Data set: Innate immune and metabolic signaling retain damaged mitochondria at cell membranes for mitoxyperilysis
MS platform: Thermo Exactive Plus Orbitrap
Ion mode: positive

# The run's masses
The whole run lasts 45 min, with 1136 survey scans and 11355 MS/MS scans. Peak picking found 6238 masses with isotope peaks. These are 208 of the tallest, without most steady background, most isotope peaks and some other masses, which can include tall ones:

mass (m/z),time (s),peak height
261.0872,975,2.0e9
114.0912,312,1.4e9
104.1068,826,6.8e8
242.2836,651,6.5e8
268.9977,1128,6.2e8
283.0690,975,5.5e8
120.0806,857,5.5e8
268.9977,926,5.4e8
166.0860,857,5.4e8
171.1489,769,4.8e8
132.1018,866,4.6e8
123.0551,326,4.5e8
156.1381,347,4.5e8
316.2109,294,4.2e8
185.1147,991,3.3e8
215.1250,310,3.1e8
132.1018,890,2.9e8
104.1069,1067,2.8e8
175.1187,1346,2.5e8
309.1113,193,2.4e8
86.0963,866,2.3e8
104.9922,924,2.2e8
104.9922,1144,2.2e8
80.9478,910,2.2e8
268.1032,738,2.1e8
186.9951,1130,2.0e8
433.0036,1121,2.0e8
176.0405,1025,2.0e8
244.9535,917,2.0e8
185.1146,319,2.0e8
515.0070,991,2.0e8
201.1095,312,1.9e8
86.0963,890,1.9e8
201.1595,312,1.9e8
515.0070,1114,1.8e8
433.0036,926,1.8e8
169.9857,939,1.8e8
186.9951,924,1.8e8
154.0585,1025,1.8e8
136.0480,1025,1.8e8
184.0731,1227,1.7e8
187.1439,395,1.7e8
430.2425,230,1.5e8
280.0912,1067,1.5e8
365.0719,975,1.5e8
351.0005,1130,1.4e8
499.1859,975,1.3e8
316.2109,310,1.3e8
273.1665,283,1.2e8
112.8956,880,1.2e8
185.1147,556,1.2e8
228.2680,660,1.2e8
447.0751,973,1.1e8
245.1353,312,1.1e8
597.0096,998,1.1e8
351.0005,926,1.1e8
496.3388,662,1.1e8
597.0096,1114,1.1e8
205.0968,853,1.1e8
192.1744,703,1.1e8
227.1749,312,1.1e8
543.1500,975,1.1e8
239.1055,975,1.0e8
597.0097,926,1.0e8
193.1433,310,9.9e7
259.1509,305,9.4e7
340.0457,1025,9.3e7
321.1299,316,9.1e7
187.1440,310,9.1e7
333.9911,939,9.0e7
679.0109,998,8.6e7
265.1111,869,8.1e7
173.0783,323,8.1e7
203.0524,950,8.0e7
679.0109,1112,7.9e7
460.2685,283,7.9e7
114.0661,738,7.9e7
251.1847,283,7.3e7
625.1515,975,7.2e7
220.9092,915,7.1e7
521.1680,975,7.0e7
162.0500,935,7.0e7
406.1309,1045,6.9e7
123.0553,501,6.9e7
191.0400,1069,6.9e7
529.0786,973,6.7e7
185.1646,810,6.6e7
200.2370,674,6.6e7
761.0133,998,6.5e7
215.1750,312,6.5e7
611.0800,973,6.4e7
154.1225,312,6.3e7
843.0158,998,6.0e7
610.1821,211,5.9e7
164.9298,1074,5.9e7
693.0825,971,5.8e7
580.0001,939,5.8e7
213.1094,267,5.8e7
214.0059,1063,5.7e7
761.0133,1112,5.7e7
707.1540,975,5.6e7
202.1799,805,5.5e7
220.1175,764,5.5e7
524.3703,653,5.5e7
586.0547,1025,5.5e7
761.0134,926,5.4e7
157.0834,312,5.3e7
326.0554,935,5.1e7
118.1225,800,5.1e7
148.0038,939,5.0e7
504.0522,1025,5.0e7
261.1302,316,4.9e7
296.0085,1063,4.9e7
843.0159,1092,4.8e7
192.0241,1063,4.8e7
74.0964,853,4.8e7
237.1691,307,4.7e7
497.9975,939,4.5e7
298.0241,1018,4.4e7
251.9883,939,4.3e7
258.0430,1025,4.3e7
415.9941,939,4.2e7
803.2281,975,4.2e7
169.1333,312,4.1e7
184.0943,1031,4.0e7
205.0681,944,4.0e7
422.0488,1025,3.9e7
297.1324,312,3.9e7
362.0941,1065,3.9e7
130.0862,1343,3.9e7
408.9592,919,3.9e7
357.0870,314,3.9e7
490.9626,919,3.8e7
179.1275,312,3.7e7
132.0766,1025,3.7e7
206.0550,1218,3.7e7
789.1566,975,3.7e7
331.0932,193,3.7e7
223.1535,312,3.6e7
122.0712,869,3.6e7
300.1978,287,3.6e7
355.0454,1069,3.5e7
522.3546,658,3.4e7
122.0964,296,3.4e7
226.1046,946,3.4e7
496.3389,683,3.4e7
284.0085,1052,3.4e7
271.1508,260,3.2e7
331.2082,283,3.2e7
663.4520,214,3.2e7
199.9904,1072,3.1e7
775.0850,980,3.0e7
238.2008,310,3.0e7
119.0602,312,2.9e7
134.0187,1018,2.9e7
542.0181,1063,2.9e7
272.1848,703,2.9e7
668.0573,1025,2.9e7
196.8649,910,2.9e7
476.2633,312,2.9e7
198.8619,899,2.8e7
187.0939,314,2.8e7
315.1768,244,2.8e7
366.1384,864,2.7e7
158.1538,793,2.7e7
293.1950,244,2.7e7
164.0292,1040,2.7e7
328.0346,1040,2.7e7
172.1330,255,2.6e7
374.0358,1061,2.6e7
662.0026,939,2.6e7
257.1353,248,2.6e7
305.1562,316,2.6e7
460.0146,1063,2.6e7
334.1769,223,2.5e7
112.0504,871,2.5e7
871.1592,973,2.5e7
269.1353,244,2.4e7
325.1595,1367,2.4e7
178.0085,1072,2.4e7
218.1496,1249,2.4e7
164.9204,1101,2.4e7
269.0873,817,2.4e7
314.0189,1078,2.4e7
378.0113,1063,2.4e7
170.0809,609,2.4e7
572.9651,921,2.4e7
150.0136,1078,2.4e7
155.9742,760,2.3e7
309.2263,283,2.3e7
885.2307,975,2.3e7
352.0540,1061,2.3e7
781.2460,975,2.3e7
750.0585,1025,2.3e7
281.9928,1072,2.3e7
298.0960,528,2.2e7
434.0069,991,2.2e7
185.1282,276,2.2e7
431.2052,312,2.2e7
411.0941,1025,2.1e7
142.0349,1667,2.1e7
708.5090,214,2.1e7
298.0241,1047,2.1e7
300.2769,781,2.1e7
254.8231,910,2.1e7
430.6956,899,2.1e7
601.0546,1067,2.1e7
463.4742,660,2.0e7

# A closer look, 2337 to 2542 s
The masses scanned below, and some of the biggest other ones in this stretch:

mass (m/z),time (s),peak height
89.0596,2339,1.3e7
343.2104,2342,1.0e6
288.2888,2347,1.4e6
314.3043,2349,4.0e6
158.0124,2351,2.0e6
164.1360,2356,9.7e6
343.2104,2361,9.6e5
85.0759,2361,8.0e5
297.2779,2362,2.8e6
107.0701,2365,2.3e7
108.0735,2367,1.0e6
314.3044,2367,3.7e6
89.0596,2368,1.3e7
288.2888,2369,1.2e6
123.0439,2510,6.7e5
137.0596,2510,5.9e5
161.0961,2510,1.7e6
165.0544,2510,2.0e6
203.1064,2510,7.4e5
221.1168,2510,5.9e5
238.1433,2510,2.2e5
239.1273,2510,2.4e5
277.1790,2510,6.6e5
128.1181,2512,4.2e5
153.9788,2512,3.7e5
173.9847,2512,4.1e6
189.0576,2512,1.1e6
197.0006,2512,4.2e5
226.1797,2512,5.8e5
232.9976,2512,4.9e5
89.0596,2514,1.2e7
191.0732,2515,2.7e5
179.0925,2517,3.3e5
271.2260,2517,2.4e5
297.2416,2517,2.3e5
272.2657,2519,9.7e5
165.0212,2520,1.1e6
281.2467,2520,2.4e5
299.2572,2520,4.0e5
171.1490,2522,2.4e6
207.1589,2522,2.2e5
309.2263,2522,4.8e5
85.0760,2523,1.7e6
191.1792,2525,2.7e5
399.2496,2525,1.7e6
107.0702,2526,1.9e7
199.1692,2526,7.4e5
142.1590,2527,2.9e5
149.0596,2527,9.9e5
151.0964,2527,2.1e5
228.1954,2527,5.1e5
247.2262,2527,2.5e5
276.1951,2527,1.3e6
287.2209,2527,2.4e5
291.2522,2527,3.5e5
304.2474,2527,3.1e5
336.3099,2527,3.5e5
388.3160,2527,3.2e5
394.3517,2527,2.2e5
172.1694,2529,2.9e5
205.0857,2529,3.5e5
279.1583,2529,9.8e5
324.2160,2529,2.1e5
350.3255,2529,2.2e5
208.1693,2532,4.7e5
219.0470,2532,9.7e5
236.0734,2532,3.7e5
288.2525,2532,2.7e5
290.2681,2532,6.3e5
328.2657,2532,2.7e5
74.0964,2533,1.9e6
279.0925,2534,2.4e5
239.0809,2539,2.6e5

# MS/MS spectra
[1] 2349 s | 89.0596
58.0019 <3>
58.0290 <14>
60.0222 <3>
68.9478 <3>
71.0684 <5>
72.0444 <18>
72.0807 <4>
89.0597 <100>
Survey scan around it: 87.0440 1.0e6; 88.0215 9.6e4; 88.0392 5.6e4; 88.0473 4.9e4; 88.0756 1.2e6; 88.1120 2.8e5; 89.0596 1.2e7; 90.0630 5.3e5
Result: Ion formula probably C4H9O2+. Another ion of the same compound would help confirm this.

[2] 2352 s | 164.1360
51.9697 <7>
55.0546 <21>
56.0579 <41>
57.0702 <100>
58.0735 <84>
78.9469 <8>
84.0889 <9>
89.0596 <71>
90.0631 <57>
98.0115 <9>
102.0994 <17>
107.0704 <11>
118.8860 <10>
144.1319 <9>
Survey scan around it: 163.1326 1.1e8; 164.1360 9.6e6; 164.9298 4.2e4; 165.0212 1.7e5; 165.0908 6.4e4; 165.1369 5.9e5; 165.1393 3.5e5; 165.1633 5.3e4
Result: Unknown.

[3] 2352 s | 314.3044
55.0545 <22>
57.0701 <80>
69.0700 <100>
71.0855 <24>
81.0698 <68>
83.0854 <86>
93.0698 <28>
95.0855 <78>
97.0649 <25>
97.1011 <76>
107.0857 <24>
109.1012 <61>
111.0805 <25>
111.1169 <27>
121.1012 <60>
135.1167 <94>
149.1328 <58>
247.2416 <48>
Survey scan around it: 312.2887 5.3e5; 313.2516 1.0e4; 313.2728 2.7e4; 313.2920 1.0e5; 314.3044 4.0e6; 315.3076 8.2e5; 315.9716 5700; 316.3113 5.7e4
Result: C19H40NO2+; most likely C19H36O2 as [M+NH4]+. No structure assigned. Confidence 0.72. Likely class: Fatty Acyls.
Peaks:
- m/z 247.2416 C18H31+
- m/z 149.1328 C11H17+
- m/z 135.1167 C10H15+
- m/z 121.1012 C9H13+
- m/z 111.1169 C8H15+
- m/z 111.0805 C7H11O+
- m/z 109.1012 C8H13+
- m/z 107.0857 C8H11+
- m/z 97.1011 C7H13+
- m/z 97.0649 C6H9O+
- m/z 95.0855 C7H11+
- m/z 93.0698 C7H9+
- m/z 83.0854 C6H11+
- m/z 81.0698 C6H9+
- m/z 71.0855 C5H11+
- m/z 69.0700 C5H9+
- m/z 57.0701 C4H9+
- m/z 55.0545 C4H7+

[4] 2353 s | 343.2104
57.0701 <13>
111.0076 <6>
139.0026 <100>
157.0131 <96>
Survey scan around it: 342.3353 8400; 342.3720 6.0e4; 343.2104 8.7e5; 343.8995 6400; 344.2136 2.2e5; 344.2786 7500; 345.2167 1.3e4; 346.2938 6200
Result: Tentatively tributyl (Z)-prop-1-ene-1,2,3-tricarboxylate, CCCCOC(=O)C=C(CC(=O)OCCCC)C(=O)OCCCC or a related isomer (C18H30O6, [M+H]+). Confidence 0.53. Likely class: Carboxylic acids and derivatives.
Peaks:
- m/z 157.0131 C6H5O5+
- m/z 111.0076 C5H3O3+
- m/z 57.0701 C4H9+

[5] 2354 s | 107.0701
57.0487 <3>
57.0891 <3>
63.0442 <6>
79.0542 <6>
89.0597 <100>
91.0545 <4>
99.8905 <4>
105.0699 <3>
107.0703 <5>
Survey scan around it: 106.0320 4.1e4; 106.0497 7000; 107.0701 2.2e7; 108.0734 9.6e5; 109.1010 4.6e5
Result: Likely Diethylene glycol, OCCOCCO (C4H10O3, [M+H]+). Confidence 0.71. Likely class: Organooxygen compounds.
Ranked candidates for C4H10O3 [M+H]+:
- Diethylene glycol, OCCOCCO, p=0.71
- other, p=0.29
Peaks:
- m/z 107.0703 precursor
- m/z 89.0597 C4H9O2+ (H2O lost)
- m/z 63.0442 C2H7O2+ (C2H4O lost)

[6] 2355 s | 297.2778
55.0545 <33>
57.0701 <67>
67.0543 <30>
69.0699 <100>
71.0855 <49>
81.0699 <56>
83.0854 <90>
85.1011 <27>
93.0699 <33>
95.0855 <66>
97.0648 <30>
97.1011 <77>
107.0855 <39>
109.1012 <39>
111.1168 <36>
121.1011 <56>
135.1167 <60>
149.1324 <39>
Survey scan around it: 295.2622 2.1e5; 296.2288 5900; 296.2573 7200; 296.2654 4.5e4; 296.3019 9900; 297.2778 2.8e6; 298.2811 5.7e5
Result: A weak lead: FA 18:1 methyl ester, C19H36O2, [M+H]+. Confidence 0.65.
Peaks:
- m/z 149.1324 C11H17+
- m/z 135.1167 C10H15+
- m/z 121.1011 C9H13+
- m/z 111.1168 C8H15+
- m/z 109.1012 C8H13+
- m/z 107.0855 C8H11+
- m/z 97.1011 C7H13+
- m/z 97.0648 C6H9O+
- m/z 95.0855 C7H11+
- m/z 93.0699 C7H9+
- m/z 85.1011 C6H13+
- m/z 83.0854 C6H11+
- m/z 81.0699 C6H9+
- m/z 71.0855 C5H11+
- m/z 69.0699 C5H9+
- m/z 67.0543 C5H7+
- m/z 57.0701 C4H9+
- m/z 55.0545 C4H7+

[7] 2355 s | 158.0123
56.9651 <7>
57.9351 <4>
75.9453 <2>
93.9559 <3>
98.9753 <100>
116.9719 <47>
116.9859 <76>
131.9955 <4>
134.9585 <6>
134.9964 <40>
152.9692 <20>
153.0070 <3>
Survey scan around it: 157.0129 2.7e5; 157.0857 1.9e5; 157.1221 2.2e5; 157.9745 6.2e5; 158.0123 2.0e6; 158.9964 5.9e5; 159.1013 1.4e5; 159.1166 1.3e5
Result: Reads as inorganic or metal-containing ion. Confidence 0.80.

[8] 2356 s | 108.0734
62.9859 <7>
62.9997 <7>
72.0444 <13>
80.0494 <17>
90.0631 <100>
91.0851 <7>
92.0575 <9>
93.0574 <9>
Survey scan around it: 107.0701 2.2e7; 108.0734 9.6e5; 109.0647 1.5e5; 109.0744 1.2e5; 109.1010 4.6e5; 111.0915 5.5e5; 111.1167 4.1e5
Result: Ion formula probably C4H11O3+. What was isolated is the M+1 isotope of that ion.

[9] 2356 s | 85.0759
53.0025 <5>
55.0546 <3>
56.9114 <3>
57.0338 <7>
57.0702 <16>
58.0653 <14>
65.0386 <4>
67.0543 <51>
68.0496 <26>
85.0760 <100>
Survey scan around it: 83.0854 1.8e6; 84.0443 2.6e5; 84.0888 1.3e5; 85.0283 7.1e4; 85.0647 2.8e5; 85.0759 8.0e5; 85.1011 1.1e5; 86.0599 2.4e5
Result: C4H9N2+; most likely C4H8N2 as [M+H]+. No structure assigned.

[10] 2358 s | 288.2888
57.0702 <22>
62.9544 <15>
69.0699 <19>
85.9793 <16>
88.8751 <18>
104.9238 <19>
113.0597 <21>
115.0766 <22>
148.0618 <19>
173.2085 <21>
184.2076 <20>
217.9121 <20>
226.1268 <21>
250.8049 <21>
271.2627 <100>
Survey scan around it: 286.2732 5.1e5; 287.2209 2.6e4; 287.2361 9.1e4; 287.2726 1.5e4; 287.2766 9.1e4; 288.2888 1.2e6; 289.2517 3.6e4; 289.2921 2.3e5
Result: Ion formula C17H38NO2+; adduct and structure open.

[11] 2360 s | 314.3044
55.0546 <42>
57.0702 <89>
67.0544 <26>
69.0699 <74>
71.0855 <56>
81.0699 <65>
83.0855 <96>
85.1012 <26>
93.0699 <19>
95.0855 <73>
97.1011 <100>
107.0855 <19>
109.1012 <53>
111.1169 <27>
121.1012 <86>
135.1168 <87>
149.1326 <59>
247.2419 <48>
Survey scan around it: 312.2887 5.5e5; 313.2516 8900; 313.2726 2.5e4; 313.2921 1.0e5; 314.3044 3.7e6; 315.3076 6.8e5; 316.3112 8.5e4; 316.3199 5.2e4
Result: C19H40NO2+; most likely C19H36O2 as [M+NH4]+. No structure assigned. Confidence 0.72. Likely class: Fatty Acyls.
Peaks:
- m/z 247.2419 C18H31+
- m/z 149.1326 C11H17+
- m/z 135.1168 C10H15+
- m/z 121.1012 C9H13+
- m/z 111.1169 C8H15+
- m/z 109.1012 C8H13+
- m/z 107.0855 C8H11+
- m/z 97.1011 C7H13+
- m/z 95.0855 C7H11+
- m/z 93.0699 C7H9+
- m/z 85.1012 C6H13+
- m/z 83.0855 C6H11+
- m/z 81.0699 C6H9+
- m/z 71.0855 C5H11+
- m/z 69.0699 C5H9+
- m/z 67.0544 C5H7+
- m/z 57.0702 C4H9+
- m/z 55.0546 C4H7+

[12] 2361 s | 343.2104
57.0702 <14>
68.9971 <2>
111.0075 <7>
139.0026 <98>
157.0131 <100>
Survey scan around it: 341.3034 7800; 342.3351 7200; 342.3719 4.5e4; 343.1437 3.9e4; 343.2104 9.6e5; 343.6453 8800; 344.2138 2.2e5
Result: Tentatively tributyl (Z)-prop-1-ene-1,2,3-tricarboxylate, CCCCOC(=O)C=C(CC(=O)OCCCC)C(=O)OCCCC or a related isomer (C18H30O6, [M+H]+). Confidence 0.53. Likely class: Carboxylic acids and derivatives.
Peaks:
- m/z 157.0131 C6H5O5+
- m/z 111.0075 C5H3O3+
- m/z 57.0702 C4H9+

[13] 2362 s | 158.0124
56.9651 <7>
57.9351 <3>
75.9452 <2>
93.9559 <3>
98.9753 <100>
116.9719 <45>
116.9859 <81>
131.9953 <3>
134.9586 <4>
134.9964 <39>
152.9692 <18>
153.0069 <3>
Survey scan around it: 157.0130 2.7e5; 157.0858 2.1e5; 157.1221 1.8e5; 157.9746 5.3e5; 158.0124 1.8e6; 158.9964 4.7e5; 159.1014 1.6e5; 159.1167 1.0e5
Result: Reads as inorganic or metal-containing ion. Confidence 0.80.

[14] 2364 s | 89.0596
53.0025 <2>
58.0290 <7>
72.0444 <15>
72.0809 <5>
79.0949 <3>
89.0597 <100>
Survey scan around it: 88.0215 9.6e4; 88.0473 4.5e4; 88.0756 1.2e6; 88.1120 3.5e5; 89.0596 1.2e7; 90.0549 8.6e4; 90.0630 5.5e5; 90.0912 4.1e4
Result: Ion formula probably C4H9O2+. Another ion of the same compound would help confirm this.

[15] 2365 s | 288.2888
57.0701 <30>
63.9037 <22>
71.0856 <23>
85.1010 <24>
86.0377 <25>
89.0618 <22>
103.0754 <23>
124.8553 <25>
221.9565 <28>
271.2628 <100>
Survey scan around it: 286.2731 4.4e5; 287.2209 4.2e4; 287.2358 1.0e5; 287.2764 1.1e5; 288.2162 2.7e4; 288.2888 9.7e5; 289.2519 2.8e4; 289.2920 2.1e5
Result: A weak lead: FA 17:0, C17H34O2, [M+NH4]+. Confidence 0.51.
Peaks:
- m/z 271.2628 C17H35O2+ (NH3 lost)
- m/z 103.0754 C5H11O2+
- m/z 85.1010 C6H13+
- m/z 71.0856 C5H11+
- m/z 57.0701 C4H9+

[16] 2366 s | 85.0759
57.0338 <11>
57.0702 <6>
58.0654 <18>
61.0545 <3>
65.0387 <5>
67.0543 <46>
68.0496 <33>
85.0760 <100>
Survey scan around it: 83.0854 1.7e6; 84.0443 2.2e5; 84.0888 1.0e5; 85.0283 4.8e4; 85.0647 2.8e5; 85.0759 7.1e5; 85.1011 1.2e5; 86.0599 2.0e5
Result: C4H9N2+; most likely C4H8N2 as [M+H]+. No structure assigned.

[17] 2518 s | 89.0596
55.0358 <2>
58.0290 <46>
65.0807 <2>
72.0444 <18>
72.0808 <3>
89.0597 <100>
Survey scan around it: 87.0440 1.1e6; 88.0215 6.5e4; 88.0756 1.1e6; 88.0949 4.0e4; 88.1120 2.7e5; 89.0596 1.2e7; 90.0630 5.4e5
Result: Ion formula probably C4H9O2+.

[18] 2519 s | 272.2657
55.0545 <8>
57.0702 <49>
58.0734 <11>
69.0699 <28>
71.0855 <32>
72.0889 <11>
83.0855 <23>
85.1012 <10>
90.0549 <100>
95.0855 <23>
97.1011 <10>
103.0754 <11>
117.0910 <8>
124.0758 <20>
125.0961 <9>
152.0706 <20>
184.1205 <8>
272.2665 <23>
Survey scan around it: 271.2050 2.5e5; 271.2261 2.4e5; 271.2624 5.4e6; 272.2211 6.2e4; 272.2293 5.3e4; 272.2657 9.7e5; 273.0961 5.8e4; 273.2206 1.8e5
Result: C17H35O2+; most likely C17H34O2 as [M+H]+. No structure assigned. Confidence 0.92. Likely class: Fatty Acyls. What was isolated is the M+1 isotope of that ion.

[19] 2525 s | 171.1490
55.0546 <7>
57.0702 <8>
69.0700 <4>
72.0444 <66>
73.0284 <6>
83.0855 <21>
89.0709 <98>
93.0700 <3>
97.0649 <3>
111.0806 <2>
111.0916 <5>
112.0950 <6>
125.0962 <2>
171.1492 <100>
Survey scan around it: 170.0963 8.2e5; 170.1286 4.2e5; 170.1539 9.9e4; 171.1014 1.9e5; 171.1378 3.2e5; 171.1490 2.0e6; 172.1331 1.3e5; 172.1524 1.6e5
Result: C9H19N2O+; most likely C9H18N2O as [M+H]+. No structure assigned. Confidence 0.89.
Ranked candidates for C9H18N2O [M+H]+:
- 3-Cyclohexyl-1,1-dimethylurea, CN(C)C(=O)NC1CCCCC1, p=0.28
- other, p=0.72
Peaks:
- m/z 171.1492 precursor
- m/z 111.0916 C6H11N2+ (C3H8O lost)
- m/z 89.0709 C3H9N2O+ (C6H10 lost)
- m/z 83.0855 C6H11+ (C3H8N2O lost)
- m/z 72.0444 C3H6NO+ (C6H13N lost)
- m/z 57.0702 C4H9+
- m/z 55.0546 C4H7+

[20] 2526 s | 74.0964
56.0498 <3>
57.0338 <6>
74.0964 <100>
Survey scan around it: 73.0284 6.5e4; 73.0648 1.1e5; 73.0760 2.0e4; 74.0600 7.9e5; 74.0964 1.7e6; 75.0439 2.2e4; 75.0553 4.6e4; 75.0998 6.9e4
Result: Ion formula probably C4H12N+.

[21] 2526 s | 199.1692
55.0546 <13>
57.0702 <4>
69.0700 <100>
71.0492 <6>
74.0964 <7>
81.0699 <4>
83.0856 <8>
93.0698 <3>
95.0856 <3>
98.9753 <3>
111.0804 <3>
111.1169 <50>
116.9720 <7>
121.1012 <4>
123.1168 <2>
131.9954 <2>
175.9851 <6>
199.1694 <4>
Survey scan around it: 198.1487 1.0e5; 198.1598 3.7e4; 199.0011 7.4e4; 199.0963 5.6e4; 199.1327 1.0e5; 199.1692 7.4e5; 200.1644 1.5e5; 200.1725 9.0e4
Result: C12H23O2+; most likely C12H22O2 as [M+H]+. No structure assigned. Confidence 0.88.
Peaks:
- m/z 199.1694 precursor
- m/z 111.1169 C8H15+ (C4H8O2 lost)
- m/z 83.0856 C6H11+
- m/z 71.0492 C4H7O+
- m/z 69.0700 C5H9+
- m/z 55.0546 C4H7+

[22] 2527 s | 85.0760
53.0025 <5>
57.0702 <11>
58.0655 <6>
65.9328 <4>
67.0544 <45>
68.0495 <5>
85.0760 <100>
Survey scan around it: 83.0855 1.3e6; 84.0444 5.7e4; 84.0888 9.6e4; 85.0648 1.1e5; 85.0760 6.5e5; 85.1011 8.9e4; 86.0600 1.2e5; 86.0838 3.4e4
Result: C4H9N2+; most likely C4H8N2 as [M+H]+. No structure assigned.

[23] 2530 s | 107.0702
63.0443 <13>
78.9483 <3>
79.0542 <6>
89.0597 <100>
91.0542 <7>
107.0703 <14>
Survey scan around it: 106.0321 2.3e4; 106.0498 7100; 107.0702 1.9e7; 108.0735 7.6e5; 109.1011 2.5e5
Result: Likely Diethylene glycol, OCCOCCO (C4H10O3, [M+H]+). Confidence 0.71. Likely class: Organooxygen compounds.
Ranked candidates for C4H10O3 [M+H]+:
- Diethylene glycol, OCCOCCO, p=0.71
- other, p=0.29
Peaks:
- m/z 107.0703 precursor
- m/z 89.0597 C4H9O2+ (H2O lost)
- m/z 63.0443 C2H7O2+ (C2H4O lost)

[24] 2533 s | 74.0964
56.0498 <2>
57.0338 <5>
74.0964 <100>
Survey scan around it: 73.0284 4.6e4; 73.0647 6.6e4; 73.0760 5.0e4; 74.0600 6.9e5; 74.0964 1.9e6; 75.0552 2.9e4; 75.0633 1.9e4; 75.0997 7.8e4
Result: Ion formula probably C4H12N+.

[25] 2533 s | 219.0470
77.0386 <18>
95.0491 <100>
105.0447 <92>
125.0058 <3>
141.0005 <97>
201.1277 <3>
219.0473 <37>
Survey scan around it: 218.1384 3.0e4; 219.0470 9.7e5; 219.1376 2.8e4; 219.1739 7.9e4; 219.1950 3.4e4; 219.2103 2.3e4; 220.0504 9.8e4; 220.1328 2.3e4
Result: Likely Diphenylsulfone, O=S(=O)(c1ccccc1)c1ccccc1 (C12H10O2S, [M+H]+). Confidence 0.89. Likely class: Benzene and substituted derivatives.
Ranked candidates for C12H10O2S [M+H]+:
- Diphenylsulfone, O=S(=O)(c1ccccc1)c1ccccc1, p=0.89
- other, p=0.11
Peaks:
- m/z 219.0473 precursor
- m/z 141.0005 C6H5O2S+ from *S(=O)(=O)c1ccccc1
- m/z 95.0491 C6H7O+
- m/z 77.0386 C6H5+ phenyl

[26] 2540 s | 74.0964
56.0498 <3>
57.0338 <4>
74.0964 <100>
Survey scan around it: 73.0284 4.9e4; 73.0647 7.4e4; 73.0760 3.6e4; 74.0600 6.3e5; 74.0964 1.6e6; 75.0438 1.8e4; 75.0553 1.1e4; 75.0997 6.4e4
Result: Ion formula probably C4H12N+.

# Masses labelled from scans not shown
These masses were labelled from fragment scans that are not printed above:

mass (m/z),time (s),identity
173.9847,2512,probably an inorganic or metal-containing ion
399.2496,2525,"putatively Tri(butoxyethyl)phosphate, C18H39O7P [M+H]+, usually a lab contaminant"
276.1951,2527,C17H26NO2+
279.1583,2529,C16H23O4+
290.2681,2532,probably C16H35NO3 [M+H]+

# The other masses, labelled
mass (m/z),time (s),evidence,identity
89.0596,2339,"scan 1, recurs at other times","tentatively C4H9O2+ (perhaps background, or a peak's tail)"
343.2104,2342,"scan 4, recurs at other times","tentatively tributyl (Z)-prop-1-ene-1,2,3-tricarboxylate or an isomer, C18H30O6 [M+H]+, usually a lab contaminant (perhaps background, or a peak's tail)"
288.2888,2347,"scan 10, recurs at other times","probably C17H38NO2+ (perhaps background, or a peak's tail)"
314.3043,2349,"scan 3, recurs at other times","probably C19H36O2 [M+NH4]+ (perhaps background, or a peak's tail)"
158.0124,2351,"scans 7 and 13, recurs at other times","probably an inorganic or metal-containing ion (perhaps background, or a peak's tail)"
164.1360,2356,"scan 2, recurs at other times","unassigned (perhaps background, or a peak's tail)"
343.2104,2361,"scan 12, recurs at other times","tentatively tributyl (Z)-prop-1-ene-1,2,3-tricarboxylate or an isomer, C18H30O6 [M+H]+, usually a lab contaminant (perhaps background, or a peak's tail)"
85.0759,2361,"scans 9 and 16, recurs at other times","probably C4H8N2 [M+H]+ (perhaps background, or a peak's tail)"
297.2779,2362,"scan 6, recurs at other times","tentatively FA 18:1 methyl ester, C19H36O2 [M+H]+ (perhaps background, or a peak's tail)"
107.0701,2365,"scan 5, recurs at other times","likely Diethylene glycol, C4H10O3 [M+H]+, usually a lab contaminant (perhaps background, or a peak's tail)"
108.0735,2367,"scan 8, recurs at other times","perhaps an isotope peak of C4H11O3+ (perhaps background, or a peak's tail)"
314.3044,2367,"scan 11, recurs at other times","probably C19H36O2 [M+NH4]+ (perhaps background, or a peak's tail)"
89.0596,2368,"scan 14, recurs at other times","tentatively C4H9O2+ (perhaps background, or a peak's tail)"
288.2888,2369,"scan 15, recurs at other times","tentatively FA 17:0, C17H34O2 [M+NH4]+ (perhaps background, or a peak's tail)"
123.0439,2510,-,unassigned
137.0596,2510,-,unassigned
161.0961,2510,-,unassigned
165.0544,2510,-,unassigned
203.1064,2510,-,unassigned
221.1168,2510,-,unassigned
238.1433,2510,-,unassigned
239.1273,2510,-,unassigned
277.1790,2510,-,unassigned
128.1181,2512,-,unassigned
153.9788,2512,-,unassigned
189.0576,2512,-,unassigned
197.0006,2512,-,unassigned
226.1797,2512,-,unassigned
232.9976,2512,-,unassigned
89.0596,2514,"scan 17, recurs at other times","tentatively C4H9O2+ (perhaps background, or a peak's tail)"
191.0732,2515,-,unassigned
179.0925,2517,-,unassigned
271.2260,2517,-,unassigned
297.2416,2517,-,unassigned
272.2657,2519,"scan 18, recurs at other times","perhaps an isotope peak of C17H35O2+ (perhaps background, or a peak's tail)"
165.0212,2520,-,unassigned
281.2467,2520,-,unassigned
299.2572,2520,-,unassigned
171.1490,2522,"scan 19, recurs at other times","probably C9H18N2O [M+H]+ (perhaps background, or a peak's tail)"
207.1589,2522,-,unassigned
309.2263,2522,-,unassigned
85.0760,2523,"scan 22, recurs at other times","probably C4H8N2 [M+H]+ (perhaps background, or a peak's tail)"
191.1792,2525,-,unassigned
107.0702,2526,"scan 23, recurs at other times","likely Diethylene glycol, C4H10O3 [M+H]+, usually a lab contaminant (perhaps background, or a peak's tail)"
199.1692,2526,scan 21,probably C12H22O2 [M+H]+
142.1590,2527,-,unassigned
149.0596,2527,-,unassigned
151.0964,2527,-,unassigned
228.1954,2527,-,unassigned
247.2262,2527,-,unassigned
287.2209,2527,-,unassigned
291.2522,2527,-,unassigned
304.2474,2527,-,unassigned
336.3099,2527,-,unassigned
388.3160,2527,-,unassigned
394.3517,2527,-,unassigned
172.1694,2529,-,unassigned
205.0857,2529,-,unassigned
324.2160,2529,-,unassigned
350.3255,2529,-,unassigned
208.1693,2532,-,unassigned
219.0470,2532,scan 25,"likely Diphenylsulfone, C12H10O2S [M+H]+, usually a lab contaminant"
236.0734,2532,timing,"probably [M+NH4]+ of the molecule that gives 219.0470 (likely Diphenylsulfone), usually a lab contaminant"
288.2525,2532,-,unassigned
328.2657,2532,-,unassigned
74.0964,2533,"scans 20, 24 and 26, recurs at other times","tentatively C4H12N+ (perhaps background, or a peak's tail)"
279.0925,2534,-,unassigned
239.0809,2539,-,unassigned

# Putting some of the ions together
- At 2532 s, 2 masses probably come from one molecule, likely Diphenylsulfone (C12H10O2S), usually a lab contaminant: 219.0470 [M+H]+ and 236.0734 [M+NH4]+.